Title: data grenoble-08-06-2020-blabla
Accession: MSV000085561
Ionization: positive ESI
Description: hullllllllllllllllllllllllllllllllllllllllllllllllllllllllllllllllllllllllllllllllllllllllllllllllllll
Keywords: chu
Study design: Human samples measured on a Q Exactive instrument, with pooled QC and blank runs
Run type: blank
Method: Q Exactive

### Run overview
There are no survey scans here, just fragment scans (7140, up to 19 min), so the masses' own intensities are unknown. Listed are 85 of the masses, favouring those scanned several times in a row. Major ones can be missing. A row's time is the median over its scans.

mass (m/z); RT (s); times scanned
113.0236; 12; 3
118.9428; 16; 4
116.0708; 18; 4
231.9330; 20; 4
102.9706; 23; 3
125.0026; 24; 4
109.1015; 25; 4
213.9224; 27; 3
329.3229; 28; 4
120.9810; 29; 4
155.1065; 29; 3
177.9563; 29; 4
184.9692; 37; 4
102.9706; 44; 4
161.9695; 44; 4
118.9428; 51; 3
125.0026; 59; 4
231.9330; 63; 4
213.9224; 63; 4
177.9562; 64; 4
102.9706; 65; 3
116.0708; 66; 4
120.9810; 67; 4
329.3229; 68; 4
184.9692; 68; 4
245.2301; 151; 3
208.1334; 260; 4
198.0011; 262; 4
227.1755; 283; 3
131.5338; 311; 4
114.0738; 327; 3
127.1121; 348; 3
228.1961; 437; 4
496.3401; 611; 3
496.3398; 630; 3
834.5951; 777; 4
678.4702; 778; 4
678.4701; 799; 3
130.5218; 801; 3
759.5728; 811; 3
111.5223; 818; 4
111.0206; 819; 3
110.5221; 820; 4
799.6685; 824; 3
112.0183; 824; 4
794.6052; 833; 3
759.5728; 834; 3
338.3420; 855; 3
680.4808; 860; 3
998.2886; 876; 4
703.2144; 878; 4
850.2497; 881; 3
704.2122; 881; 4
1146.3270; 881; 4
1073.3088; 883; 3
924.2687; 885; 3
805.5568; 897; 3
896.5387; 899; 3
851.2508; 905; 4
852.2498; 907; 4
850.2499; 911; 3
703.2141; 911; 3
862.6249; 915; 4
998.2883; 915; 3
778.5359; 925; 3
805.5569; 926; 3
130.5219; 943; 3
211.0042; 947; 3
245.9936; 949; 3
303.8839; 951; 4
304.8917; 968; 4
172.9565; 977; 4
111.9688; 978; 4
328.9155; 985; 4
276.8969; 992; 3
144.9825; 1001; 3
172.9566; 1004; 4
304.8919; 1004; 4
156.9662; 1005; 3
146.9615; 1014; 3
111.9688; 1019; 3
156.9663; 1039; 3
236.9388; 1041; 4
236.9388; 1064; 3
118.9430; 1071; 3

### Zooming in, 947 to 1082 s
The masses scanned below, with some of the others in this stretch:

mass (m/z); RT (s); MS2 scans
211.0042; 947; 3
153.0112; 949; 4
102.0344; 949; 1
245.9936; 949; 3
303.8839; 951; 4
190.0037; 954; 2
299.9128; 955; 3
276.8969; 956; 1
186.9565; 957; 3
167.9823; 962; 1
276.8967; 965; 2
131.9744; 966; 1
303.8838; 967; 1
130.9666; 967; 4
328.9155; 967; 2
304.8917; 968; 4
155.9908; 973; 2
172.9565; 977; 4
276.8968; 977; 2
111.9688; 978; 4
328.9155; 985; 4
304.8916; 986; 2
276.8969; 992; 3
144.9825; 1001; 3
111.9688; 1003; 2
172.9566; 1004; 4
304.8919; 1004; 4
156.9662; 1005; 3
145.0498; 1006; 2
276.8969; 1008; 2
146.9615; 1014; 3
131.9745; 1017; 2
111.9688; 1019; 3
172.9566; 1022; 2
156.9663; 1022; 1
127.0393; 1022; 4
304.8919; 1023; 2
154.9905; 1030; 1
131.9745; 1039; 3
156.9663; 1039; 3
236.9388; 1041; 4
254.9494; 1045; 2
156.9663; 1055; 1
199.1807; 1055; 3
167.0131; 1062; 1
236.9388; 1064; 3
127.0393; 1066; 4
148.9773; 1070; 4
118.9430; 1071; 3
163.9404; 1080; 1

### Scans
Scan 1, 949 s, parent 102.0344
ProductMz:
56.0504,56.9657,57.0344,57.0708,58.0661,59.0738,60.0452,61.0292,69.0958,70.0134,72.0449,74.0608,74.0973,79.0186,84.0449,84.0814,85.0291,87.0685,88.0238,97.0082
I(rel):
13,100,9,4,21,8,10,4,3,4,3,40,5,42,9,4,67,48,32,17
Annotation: No annotation.

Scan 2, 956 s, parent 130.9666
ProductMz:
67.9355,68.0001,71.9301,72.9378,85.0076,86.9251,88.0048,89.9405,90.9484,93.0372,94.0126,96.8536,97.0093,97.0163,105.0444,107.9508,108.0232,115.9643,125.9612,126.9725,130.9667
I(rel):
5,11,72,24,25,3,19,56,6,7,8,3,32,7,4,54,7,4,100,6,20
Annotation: Reads as inorganic or metal-containing ion. Estimated probability 0.80.

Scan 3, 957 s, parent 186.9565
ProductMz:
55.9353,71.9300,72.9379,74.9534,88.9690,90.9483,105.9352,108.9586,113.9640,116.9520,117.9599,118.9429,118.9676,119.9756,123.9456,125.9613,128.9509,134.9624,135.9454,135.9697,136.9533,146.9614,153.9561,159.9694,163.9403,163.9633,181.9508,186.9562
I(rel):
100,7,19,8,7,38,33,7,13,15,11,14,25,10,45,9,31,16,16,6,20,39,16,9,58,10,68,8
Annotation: Reads as inorganic or metal-containing ion. Estimated probability 0.80.

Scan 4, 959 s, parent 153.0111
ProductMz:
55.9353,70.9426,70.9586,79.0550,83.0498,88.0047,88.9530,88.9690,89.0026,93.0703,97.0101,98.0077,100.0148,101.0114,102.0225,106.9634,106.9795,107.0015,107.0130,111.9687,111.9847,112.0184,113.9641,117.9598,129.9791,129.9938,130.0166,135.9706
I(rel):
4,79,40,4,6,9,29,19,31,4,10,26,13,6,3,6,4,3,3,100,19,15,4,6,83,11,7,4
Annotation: Reads as inorganic or metal-containing ion. This scan alone may not settle the call. Estimated probability 0.78.

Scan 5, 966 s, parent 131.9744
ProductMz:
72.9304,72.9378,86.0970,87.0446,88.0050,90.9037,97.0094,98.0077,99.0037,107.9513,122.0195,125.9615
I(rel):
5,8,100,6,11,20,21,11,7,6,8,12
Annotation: Unassigned.

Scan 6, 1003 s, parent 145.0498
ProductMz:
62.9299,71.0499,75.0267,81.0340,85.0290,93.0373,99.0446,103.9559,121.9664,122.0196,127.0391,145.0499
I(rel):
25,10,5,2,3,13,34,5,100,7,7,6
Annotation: The ion is C6H9O4+. Some main peaks are unassigned, so the spectrum may be mixed.

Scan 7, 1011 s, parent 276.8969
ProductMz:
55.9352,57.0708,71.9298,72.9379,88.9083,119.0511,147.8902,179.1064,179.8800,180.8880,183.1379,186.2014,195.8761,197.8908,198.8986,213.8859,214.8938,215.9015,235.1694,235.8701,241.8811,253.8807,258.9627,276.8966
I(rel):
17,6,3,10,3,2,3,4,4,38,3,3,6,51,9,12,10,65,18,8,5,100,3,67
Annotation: Reads as inorganic or metal-containing ion. Estimated probability 0.80.

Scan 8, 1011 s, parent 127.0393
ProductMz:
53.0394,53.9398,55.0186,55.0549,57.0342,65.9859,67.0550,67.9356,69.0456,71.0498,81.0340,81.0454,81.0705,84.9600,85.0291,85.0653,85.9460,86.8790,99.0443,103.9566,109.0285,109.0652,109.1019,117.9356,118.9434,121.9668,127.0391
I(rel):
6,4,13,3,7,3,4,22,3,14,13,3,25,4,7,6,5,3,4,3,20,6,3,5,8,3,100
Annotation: The ion is C6H7O3+.

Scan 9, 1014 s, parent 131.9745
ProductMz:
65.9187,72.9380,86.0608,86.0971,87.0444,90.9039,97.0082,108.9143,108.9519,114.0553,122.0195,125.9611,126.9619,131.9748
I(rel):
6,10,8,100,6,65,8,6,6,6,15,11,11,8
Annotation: Unassigned.

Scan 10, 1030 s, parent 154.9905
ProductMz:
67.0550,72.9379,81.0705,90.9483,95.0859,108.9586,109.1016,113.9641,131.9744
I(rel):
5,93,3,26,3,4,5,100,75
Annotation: Reads as inorganic or metal-containing ion. Estimated probability 0.80.

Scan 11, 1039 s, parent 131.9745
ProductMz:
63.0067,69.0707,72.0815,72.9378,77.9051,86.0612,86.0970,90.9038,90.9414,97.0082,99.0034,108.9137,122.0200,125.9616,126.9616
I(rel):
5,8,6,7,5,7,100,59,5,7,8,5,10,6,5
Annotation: No confident match or formula.

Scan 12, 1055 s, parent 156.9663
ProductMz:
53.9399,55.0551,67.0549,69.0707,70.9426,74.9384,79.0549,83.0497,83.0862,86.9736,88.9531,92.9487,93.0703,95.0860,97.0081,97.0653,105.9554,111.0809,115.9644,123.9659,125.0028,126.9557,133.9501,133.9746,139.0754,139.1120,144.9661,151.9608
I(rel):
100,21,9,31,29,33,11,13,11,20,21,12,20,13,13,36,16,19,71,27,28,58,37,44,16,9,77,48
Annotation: Reads as inorganic or metal-containing ion. Estimated probability 0.80.

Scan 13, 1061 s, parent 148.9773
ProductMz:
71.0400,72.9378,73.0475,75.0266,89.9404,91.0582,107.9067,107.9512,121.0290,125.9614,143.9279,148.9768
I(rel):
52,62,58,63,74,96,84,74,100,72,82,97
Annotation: Reads as inorganic or metal-containing ion. Estimated probability 0.80.

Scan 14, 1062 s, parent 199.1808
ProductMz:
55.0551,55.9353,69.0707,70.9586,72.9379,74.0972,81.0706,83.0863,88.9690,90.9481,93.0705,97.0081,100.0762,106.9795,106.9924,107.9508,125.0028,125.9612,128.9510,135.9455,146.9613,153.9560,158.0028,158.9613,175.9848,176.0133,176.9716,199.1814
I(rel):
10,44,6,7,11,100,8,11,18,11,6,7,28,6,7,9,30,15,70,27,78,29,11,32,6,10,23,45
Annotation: Best ion formula, uncertain: C11H23N2O+. The call may need more than this one scan. Some main peaks are unassigned, so the spectrum may be mixed.

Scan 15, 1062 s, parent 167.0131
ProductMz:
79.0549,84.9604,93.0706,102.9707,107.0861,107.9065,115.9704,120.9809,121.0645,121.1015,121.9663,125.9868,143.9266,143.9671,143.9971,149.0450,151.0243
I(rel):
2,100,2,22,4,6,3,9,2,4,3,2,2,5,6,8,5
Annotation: Reads as inorganic or metal-containing ion. Estimated probability 0.80.

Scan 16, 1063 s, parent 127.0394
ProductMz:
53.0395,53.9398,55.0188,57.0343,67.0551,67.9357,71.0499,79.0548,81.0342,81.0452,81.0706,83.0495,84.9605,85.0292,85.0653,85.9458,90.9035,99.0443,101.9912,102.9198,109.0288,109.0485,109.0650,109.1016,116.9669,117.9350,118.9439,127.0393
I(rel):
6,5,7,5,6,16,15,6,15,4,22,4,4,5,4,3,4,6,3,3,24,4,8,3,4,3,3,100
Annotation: The ion is C6H7O3+.

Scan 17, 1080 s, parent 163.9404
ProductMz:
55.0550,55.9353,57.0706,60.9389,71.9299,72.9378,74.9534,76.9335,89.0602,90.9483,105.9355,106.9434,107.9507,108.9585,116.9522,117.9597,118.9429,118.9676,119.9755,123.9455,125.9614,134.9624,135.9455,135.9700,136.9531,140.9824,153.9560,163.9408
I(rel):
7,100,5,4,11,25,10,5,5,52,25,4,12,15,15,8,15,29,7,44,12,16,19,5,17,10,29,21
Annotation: Reads as inorganic or metal-containing ion. Estimated probability 0.80.

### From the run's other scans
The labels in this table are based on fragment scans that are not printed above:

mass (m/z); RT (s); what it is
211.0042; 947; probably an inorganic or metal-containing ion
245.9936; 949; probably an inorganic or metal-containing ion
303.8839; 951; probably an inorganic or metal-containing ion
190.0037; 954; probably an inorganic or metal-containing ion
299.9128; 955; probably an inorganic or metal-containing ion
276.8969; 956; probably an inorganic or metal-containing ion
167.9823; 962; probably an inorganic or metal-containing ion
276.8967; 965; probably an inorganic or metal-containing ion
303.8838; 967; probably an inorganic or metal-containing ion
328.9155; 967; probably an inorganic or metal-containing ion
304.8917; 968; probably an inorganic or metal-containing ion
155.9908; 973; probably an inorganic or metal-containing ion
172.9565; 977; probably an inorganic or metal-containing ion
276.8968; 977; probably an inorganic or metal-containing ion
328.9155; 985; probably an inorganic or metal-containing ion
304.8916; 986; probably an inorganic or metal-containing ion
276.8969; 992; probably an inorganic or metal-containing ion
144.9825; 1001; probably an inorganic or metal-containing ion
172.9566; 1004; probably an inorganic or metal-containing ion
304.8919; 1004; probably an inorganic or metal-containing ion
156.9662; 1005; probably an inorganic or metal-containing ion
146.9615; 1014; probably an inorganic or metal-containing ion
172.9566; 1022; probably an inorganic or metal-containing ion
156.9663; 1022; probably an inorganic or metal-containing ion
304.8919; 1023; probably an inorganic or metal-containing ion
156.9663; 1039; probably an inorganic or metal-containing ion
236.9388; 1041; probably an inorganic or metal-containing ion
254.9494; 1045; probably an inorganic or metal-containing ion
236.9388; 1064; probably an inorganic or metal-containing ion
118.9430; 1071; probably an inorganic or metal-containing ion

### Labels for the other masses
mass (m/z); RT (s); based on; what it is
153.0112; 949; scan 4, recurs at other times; probably an inorganic or metal-containing ion (perhaps background, or a peak's tail)
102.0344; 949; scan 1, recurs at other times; no label (perhaps background, or a peak's tail)
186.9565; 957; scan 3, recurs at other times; probably an inorganic or metal-containing ion (perhaps background, or a peak's tail)
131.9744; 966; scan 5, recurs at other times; no label (perhaps background, or a peak's tail)
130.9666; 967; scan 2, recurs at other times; probably an inorganic or metal-containing ion (perhaps background, or a peak's tail)
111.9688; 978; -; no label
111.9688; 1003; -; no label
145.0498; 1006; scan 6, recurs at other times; probably C6H9O4+ (the spectrum may be mixed) (perhaps background, or a peak's tail)
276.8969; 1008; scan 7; probably an inorganic or metal-containing ion
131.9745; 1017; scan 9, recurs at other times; no label (perhaps background, or a peak's tail)
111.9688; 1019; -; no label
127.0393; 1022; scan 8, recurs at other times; probably C6H7O3+ (perhaps background, or a peak's tail)
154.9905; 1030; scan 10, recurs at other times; probably an inorganic or metal-containing ion (perhaps background, or a peak's tail)
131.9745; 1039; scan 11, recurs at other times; no label (perhaps background, or a peak's tail)
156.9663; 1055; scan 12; probably an inorganic or metal-containing ion
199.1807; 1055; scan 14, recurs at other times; tentatively C11H23N2O+ (the spectrum may be mixed) (perhaps background, or a peak's tail)
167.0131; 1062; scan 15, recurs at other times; probably an inorganic or metal-containing ion (perhaps background, or a peak's tail)
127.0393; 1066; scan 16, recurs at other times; probably C6H7O3+ (perhaps background, or a peak's tail)
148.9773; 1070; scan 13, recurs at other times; probably an inorganic or metal-containing ion (perhaps background, or a peak's tail)
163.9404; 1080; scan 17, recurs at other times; probably an inorganic or metal-containing ion (perhaps background, or a peak's tail)